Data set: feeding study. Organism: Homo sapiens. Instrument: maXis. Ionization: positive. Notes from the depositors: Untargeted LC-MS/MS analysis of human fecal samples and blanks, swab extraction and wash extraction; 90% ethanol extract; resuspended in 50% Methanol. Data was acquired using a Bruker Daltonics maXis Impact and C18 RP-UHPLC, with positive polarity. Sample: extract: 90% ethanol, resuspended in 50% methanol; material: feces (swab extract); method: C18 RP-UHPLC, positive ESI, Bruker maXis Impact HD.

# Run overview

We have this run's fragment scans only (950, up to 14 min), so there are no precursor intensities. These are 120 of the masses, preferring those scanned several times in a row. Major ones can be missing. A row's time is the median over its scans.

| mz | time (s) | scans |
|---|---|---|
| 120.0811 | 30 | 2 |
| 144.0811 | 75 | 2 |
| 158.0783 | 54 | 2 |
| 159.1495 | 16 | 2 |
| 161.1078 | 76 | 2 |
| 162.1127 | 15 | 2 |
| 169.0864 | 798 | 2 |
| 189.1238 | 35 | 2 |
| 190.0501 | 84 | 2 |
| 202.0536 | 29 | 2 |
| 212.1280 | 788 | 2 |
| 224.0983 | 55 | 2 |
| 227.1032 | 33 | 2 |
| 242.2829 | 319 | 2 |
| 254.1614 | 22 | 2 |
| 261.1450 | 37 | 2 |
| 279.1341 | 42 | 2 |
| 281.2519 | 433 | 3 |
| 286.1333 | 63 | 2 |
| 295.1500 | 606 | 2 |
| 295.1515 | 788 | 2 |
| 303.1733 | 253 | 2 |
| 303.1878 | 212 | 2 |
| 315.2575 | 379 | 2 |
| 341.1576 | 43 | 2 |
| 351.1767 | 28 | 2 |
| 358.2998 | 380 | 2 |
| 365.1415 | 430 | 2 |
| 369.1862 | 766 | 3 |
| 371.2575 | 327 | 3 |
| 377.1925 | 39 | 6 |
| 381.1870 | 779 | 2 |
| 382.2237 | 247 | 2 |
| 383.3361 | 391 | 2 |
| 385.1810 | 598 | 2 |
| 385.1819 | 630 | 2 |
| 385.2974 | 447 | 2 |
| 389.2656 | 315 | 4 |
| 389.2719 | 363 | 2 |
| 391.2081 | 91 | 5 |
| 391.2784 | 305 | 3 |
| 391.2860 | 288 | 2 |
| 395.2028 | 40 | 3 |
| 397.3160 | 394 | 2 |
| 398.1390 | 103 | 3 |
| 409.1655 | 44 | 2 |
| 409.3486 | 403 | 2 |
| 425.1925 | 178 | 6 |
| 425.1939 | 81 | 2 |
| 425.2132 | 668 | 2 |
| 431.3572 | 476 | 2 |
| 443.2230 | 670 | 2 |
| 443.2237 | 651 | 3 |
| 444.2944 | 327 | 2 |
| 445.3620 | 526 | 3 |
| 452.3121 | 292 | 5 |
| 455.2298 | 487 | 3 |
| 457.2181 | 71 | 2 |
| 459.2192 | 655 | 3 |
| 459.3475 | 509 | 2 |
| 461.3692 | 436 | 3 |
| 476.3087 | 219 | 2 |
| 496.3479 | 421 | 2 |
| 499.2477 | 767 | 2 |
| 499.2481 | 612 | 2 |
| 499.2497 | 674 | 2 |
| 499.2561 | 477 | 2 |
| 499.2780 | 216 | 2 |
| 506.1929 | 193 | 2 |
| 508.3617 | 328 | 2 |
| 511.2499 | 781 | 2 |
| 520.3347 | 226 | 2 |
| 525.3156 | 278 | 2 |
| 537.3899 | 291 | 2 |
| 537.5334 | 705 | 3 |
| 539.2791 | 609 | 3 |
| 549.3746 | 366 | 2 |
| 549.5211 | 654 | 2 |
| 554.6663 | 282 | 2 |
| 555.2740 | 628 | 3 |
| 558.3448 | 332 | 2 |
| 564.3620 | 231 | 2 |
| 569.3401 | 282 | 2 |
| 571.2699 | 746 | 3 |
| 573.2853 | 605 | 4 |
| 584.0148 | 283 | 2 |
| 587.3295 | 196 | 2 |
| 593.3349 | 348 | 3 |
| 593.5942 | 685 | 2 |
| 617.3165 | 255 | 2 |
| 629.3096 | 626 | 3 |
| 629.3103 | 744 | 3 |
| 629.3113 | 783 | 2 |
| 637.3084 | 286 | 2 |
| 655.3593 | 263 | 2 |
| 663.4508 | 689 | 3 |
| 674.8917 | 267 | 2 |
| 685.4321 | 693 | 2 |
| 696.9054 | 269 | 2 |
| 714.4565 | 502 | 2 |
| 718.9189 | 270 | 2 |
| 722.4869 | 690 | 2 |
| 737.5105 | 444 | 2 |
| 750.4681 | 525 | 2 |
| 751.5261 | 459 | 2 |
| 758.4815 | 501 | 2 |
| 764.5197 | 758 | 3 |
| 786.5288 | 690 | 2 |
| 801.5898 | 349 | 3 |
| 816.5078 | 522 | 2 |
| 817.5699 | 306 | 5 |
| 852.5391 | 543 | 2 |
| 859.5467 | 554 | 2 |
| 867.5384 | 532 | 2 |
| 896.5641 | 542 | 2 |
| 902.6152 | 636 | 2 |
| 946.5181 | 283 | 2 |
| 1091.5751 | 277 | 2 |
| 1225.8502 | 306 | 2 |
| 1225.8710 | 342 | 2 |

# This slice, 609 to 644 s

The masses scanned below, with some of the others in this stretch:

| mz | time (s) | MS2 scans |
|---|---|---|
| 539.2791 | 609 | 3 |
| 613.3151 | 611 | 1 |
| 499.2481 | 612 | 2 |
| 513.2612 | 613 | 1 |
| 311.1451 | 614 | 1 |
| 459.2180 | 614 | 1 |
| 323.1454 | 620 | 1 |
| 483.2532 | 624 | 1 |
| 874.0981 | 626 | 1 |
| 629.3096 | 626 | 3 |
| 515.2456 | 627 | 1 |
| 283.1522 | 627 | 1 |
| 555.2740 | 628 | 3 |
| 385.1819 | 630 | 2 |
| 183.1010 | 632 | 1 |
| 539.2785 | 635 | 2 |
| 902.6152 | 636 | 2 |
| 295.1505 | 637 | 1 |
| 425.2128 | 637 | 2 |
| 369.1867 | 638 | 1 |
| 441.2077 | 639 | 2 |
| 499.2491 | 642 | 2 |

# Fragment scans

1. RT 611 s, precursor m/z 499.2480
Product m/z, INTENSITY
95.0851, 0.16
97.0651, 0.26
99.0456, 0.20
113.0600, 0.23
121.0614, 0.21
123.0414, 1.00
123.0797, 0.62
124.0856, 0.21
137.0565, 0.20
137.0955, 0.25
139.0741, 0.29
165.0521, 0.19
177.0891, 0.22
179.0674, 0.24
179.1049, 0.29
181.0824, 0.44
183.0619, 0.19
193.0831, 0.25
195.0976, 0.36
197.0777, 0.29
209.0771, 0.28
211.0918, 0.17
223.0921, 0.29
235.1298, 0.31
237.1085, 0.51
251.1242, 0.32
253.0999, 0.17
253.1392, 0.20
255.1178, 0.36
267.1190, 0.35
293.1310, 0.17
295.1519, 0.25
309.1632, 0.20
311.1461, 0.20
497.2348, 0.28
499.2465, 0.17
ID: Fragments with one fitting formula: 99.0456 C5H7O2+.

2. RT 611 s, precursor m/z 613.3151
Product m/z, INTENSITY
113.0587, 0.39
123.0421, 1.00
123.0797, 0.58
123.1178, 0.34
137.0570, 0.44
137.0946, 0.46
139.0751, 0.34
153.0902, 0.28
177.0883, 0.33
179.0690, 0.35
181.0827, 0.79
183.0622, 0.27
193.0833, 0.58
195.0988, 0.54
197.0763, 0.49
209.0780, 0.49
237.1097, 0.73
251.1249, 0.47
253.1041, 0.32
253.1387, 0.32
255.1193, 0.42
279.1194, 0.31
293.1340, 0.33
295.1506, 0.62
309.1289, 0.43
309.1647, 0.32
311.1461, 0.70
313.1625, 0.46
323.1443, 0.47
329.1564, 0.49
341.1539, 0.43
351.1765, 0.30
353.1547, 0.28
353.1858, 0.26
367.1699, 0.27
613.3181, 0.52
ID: Fragments with one fitting formula: 123.1178 C9H15+.

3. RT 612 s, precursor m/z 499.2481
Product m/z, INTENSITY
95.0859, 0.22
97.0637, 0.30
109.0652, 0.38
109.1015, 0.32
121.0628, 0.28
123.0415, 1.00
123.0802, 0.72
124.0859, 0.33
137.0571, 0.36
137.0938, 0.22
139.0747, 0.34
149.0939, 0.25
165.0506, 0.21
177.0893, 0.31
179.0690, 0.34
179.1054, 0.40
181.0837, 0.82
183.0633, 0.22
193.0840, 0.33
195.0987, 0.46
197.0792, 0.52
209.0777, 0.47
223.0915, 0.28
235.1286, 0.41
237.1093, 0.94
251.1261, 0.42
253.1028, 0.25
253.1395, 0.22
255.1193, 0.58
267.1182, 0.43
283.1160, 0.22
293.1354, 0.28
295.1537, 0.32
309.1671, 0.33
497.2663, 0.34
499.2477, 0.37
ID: Fragments with one fitting formula: 109.1015 C8H13+, 95.0859 C7H11+.

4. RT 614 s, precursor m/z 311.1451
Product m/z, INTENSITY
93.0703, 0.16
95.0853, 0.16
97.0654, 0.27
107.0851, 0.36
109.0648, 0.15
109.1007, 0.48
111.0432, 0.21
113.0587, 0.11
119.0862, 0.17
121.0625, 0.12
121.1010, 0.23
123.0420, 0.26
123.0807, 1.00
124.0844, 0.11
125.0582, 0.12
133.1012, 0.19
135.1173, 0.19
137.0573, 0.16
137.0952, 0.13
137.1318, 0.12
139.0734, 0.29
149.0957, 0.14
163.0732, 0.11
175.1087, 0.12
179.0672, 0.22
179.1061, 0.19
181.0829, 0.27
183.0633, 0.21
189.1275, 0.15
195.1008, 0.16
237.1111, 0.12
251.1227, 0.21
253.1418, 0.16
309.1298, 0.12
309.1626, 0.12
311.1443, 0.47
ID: Tentative composition C14H24NaO6+. The call may need more than this one scan.
Peak assignments: 311.1443 = precursor; 253.1418 = C12H22NaO4+ (C2H2O2 lost); 189.1275 = C13H17O+; 183.0633 = C7H12NaO4+ (C7H12O2 lost); 181.0829 = C8H14NaO3+ (C6H10O3 lost); 179.0672 = C8H12NaO3+ (C6H12O3 lost); 175.1087 = C10H16NaO+ (C4H8O5 lost); 163.0732 = C8H12NaO2+ (C6H12O4 lost); 149.0957 = C10H13O+; 139.0734 = C6H12NaO2+ (C8H12O4 lost); 135.1173 = C10H15+ (C4H9NaO6 lost); 133.1012 = C10H13+; 125.0582 = C5H10NaO2+ (C9H14O4 lost); 123.0420 = C5H8NaO2+ (C9H16O4 lost); 121.1010 = C9H13+ (C5H11NaO6 lost); 121.0625 = C6H10NaO+ (C8H14O5 lost); 119.0862 = C9H11+; 109.1007 = C8H13+; 109.0648 = C7H9O+; 107.0851 = C8H11+; 97.0654 = C6H9O+; 95.0853 = C7H11+; 93.0703 = C7H9+

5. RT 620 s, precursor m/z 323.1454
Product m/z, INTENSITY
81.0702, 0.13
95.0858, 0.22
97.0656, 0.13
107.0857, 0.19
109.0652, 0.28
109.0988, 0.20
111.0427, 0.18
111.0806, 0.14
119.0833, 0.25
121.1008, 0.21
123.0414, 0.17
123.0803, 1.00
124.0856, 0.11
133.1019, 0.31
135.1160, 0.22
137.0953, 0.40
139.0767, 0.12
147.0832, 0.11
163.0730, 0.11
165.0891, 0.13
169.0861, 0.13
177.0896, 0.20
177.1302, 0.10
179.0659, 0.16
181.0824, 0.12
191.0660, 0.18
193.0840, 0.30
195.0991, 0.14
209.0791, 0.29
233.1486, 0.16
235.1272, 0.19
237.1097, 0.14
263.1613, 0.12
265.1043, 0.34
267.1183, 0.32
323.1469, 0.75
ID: Mass differences fit C6H10O4 to 177.0896. Fragments with one fitting formula: 133.1019 C10H13+, 95.0858 C7H11+, 81.0702 C6H9+.

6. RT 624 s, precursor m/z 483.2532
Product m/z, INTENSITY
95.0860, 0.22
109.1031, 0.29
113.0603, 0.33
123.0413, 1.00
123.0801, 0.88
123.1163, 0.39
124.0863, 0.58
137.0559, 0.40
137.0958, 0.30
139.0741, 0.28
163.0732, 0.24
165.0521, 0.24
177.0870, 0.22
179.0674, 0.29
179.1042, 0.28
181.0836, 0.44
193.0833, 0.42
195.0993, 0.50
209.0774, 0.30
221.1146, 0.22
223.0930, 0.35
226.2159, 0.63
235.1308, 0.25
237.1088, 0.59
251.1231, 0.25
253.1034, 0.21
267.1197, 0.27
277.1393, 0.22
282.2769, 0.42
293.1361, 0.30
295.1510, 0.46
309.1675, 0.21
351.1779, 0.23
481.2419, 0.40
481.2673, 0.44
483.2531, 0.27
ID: Fragments with one fitting formula: 95.0860 C7H11+.

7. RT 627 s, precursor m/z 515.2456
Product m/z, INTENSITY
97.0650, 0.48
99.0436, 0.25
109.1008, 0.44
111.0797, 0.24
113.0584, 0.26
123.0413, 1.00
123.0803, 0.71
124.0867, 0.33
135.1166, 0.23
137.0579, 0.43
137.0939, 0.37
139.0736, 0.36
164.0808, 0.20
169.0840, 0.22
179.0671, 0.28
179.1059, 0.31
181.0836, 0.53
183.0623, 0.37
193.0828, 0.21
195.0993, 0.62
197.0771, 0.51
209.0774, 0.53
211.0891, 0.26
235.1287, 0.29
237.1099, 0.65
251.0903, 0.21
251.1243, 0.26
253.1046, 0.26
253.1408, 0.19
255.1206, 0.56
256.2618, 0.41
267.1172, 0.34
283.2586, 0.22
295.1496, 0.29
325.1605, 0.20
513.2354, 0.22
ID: Tentative composition C21H35N6O9+. The call may need more than this one scan.
Peak assignments: 235.1287 = C9H19N2O5+; 211.0891 = C13H11N2O+; 137.0939 = C4H13N2O3+; 135.1166 = C10H15+; 124.0867 = C6H10N3+; 109.1008 = C8H13+; 99.0436 = C5H7O2+; 97.0650 = C6H9O+

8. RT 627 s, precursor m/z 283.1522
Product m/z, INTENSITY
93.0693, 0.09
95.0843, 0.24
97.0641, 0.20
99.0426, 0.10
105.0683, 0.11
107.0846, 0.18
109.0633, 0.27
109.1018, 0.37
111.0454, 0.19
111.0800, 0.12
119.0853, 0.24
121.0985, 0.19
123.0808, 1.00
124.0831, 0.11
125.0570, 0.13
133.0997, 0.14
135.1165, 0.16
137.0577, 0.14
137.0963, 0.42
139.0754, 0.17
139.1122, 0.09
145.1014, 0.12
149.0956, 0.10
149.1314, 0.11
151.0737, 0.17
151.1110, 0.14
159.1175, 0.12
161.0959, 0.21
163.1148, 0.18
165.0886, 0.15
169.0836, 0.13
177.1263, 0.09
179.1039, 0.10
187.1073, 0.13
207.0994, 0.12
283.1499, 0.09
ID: [M+H]+ of C15H22O5, probably artemisinin, CC1CCC2C(C)C(=O)OC3OC4(C)CCC1C32OO4.
Chance of each structure for C15H22O5 [M+H]+: 0.72 artemisinin, CC1CCC2C(C)C(=O)OC3OC4(C)CCC1C32OO4; 0.05 CC1CCC2CC(=O)OC3(C)OC4(C)CCC1C23OO4; 0.04 CC1CCC23OOC(C)(O2)C2OC3(C1)C(C)C(=O)C2C; 0.03 CC1COC2OC3(C)CCC4C(C)C(=O)CC1C24OO3; 0.16 other
Peak assignments: 161.0959 = C11H13O+ (C4H10O4 lost); 159.1175 = C12H15+ (C3H8O5 lost); 151.1110 = C10H15O+ (C5H8O4 lost); 149.0956 = C10H13O+ (C5H10O4 lost); 145.1014 = C11H13+ (C4H10O5 lost); 139.1122 = C9H15O+ (C6H8O4 lost); 139.0754 = C8H11O2+ (C7H12O3 lost); 137.0963 = C9H13O+ (C6H10O4 lost); 135.1165 = C10H15+ (C5H8O5 lost); 119.0853 = C9H11+ (C6H12O5 lost); 111.0800 = C7H11O+ (C8H12O4 lost); 111.0454 = C6H7O2+ (C9H16O3 lost); 109.1018 = C8H13+ (C7H10O5 lost); 107.0846 = C8H11+ (C7H12O5 lost); 97.0641 = C6H9O+ (C9H14O4 lost); 93.0693 = C7H9+ (C8H14O5 lost)

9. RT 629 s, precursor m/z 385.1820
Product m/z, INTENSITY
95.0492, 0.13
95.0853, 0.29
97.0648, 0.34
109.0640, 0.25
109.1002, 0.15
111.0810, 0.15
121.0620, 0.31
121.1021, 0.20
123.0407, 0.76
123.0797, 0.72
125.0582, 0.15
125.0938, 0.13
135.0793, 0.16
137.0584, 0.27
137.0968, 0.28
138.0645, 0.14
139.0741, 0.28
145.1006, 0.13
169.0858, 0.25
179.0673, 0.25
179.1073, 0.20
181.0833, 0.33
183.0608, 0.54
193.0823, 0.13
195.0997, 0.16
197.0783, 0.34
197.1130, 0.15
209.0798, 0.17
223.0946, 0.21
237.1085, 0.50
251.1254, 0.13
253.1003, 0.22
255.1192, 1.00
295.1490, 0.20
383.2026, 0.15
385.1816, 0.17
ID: Fragments with one fitting formula: 121.1021 C9H13+.

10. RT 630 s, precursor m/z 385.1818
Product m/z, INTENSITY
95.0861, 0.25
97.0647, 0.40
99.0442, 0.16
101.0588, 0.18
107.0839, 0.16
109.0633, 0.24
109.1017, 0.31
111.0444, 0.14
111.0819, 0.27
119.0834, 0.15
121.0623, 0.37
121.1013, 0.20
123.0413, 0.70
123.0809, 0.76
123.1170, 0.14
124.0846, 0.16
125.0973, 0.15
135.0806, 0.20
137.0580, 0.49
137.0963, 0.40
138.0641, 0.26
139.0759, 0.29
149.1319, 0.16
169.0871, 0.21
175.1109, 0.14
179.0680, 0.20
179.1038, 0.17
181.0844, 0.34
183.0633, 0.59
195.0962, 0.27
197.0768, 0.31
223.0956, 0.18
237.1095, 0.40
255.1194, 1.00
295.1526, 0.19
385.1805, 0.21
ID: Fragments with one fitting formula: 111.0819 C7H11O+, 109.1017 C8H13+, 95.0861 C7H11+.

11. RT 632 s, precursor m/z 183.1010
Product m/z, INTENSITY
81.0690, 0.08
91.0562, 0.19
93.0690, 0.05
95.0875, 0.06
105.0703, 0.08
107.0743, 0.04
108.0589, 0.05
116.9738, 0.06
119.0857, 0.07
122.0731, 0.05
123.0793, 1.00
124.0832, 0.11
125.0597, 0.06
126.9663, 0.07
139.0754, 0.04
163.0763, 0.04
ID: Tentative composition C10H15O3+. This scan alone may not settle the call.

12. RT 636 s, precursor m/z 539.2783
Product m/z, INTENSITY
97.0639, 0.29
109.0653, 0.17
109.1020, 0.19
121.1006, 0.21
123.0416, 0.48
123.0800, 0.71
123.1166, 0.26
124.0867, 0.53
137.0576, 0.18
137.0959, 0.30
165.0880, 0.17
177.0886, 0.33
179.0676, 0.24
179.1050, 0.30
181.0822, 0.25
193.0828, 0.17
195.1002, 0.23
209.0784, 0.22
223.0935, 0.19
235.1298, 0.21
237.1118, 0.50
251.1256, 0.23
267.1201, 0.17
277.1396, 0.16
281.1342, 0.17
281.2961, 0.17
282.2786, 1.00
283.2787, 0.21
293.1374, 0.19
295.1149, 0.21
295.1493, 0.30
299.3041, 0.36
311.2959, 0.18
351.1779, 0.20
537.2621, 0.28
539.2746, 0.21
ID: Fragments with one fitting formula: 109.1020 C8H13+.

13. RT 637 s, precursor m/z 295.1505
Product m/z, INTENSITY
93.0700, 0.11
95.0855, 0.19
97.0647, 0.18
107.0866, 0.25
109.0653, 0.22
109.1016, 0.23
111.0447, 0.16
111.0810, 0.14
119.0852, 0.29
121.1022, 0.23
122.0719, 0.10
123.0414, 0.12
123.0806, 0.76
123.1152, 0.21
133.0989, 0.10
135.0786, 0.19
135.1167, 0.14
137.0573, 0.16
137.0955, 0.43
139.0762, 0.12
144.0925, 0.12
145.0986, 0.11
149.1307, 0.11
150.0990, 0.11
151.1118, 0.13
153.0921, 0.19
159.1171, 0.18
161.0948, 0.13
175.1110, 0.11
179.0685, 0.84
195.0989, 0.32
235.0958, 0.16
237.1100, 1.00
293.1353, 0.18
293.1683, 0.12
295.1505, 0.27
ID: Tentative composition C14H24NaO5+. This scan alone may not settle the call.
Peak assignments: 295.1505 = precursor; 237.1100 = C11H18NaO4+ (C3H6O lost); 235.0958 = C11H16NaO4+ (C3H8O lost); 195.0989 = C9H16NaO3+ (C5H8O2 lost); 179.0685 = C8H12NaO3+ (C6H12O2 lost); 161.0948 = C9H14NaO+ (C5H10O4 lost); 159.1171 = C12H15+; 153.0921 = C9H13O2+ (C5H11NaO3 lost); 151.1118 = C10H15O+ (C4H9NaO4 lost); 139.0762 = C8H11O2+ (C6H13NaO3 lost); 135.1167 = C10H15+ (C4H9NaO5 lost); 135.0786 = C7H12NaO+ (C7H12O4 lost); 123.0414 = C5H8NaO2+ (C9H16O3 lost); 121.1022 = C9H13+ (C5H11NaO5 lost); 119.0852 = C9H11+; 111.0810 = C7H11O+ (C7H13NaO4 lost); 111.0447 = C6H7O2+ (C8H17NaO3 lost); 109.1016 = C8H13+ (C6H11NaO5 lost); 109.0653 = C7H9O+ (C7H15NaO4 lost); 107.0866 = C8H11+ (C6H13NaO5 lost); 97.0647 = C6H9O+ (C8H15NaO4 lost); 95.0855 = C7H11+; 93.0700 = C7H9+

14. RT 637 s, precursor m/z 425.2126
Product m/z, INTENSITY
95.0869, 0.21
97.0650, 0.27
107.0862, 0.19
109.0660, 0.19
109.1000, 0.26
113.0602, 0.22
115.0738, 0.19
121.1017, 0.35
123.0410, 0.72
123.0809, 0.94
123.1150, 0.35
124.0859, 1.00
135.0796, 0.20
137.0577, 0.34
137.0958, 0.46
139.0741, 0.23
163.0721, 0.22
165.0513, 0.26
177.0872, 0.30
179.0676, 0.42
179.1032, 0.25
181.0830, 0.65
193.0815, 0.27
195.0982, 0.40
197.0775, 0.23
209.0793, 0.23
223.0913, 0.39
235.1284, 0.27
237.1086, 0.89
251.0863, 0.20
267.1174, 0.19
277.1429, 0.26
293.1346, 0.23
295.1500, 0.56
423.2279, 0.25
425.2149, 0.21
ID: Tentative composition C20H34NaO8+. This scan alone may not settle the call.
Peak assignments: 425.2149 = precursor; 295.1500 = C14H24NaO5+ (C6H10O3 lost); 293.1346 = C14H22NaO5+ (C6H12O3 lost); 277.1429 = C14H22NaO4+ (C6H12O4 lost); 237.1086 = C11H18NaO4+ (C9H16O4 lost); 209.0793 = C9H14NaO4+; 197.0775 = C8H14NaO4+; 195.0982 = C9H16NaO3+; 181.0830 = C8H14NaO3+; 179.1032 = C9H16NaO2+; 179.0676 = C8H12NaO3+; 165.0513 = C7H10NaO3+; 163.0721 = C8H12NaO2+; 139.0741 = C6H12NaO2+; 137.0958 = C9H13O+; 123.0410 = C5H8NaO2+; 121.1017 = C9H13+; 113.0602 = C6H9O2+; 109.0660 = C7H9O+; 107.0862 = C8H11+; 97.0650 = C6H9O+; 95.0869 = C7H11+

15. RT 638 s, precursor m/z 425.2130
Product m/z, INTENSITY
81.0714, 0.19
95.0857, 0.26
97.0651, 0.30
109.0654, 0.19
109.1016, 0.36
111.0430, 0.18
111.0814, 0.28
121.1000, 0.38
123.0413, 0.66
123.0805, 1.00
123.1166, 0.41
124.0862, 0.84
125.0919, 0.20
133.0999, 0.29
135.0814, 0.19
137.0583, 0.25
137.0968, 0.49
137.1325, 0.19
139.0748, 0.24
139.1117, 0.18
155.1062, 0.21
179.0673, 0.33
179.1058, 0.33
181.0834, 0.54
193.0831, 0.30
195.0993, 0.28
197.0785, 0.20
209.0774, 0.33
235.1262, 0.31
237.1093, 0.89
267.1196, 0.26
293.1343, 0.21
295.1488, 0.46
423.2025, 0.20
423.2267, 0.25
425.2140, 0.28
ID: Fragments with one fitting formula: 109.1016 C8H13+, 95.0857 C7H11+, 81.0714 C6H9+.

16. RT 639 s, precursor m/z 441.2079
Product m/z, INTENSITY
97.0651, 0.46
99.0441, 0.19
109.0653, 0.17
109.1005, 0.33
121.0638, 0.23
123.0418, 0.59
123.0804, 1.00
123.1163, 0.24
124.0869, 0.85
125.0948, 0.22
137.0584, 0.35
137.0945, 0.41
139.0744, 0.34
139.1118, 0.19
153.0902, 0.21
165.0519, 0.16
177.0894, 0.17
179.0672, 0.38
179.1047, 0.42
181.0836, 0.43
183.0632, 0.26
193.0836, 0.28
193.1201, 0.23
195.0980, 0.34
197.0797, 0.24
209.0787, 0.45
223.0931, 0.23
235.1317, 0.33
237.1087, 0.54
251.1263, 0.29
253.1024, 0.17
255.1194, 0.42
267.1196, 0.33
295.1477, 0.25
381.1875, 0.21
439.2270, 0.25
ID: Tentative composition C20H34NaO9+. This scan alone may not settle the call.
Peak assignments: 381.1875 = C18H30NaO7+ (C2H4O2 lost); 267.1196 = C12H20NaO5+ (C8H14O4 lost); 255.1194 = C11H20NaO5+ (C9H14O4 lost); 237.1087 = C11H18NaO4+; 223.0931 = C10H16NaO4+; 209.0787 = C9H14NaO4+; 197.0797 = C8H14NaO4+; 193.1201 = C10H18NaO2+; 193.0836 = C9H14NaO3+; 183.0632 = C7H12NaO4+; 181.0836 = C8H14NaO3+; 179.1047 = C9H16NaO2+; 179.0672 = C8H12NaO3+; 177.0894 = C9H14NaO2+; 165.0519 = C7H10NaO3+; 139.1118 = C9H15O+; 137.0945 = C7H14NaO+; 125.0948 = C6H14NaO+; 123.1163 = C9H15+; 123.0418 = C5H8NaO2+; 109.0653 = C7H9O+; 99.0441 = C5H7O2+; 97.0651 = C6H9O+

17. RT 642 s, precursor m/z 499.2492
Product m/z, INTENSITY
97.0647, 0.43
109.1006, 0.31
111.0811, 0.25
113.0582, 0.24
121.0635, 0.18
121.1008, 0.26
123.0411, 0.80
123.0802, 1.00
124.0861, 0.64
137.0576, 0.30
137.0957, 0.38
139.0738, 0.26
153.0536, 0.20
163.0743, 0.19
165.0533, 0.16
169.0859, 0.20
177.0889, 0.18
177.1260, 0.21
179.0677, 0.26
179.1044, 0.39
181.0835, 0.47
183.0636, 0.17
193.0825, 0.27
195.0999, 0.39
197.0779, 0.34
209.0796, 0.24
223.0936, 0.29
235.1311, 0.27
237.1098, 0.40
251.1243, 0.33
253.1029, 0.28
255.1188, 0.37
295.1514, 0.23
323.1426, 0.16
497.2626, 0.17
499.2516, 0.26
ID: Tentative composition C23H40NaO10+.
Peak assignments: 499.2516 = precursor; 295.1514 = C14H24NaO5+; 253.1029 = C20H13+; 251.1243 = C12H20NaO4+; 237.1098 = C11H18NaO4+; 235.1311 = C12H20NaO3+; 223.0936 = C10H16NaO4+; 197.0779 = C8H14NaO4+; 195.0999 = C9H16NaO3+; 193.0825 = C9H14NaO3+; 183.0636 = C7H12NaO4+; 181.0835 = C8H14NaO3+; 179.1044 = C9H16NaO2+; 179.0677 = C8H12NaO3+; 177.1260 = C10H18NaO+; 177.0889 = C9H14NaO2+; 169.0859 = C9H13O3+; 165.0533 = C7H10NaO3+; 163.0743 = C8H12NaO2+; 153.0536 = C6H10NaO3+; 139.0738 = C6H12NaO2+; 137.0957 = C9H13O+; 123.0411 = C5H8NaO2+; 121.1008 = C9H13+; 121.0635 = C6H10NaO+; 113.0582 = C4H10NaO2+; 111.0811 = C7H11O+; 97.0647 = C6H9O+

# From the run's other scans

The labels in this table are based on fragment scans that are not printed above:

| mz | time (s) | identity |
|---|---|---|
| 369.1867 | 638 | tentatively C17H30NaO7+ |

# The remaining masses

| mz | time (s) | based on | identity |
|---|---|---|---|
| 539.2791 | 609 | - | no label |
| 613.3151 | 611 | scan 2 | no label |
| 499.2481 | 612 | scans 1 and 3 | no label |
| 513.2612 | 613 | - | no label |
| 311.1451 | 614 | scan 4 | tentatively C14H24NaO6+ |
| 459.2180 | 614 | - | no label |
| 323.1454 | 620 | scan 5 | no label |
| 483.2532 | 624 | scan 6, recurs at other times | no label (perhaps background, or a peak's tail) |
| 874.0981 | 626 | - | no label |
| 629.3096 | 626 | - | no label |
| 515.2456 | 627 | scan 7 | tentatively C21H35N6O9+ |
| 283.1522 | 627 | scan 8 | likely artemisinin, C15H22O5 [M+H]+ |
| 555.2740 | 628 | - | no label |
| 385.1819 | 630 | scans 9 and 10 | no label |
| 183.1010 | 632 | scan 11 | tentatively C10H15O3+ |
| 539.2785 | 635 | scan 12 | no label |
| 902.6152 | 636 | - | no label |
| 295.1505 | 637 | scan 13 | tentatively C14H24NaO5+ |
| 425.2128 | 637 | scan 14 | tentatively C20H34NaO8+ |
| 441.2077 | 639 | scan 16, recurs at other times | tentatively C20H34NaO9+ (perhaps background, or a peak's tail) |
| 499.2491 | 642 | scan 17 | tentatively C23H40NaO10+ |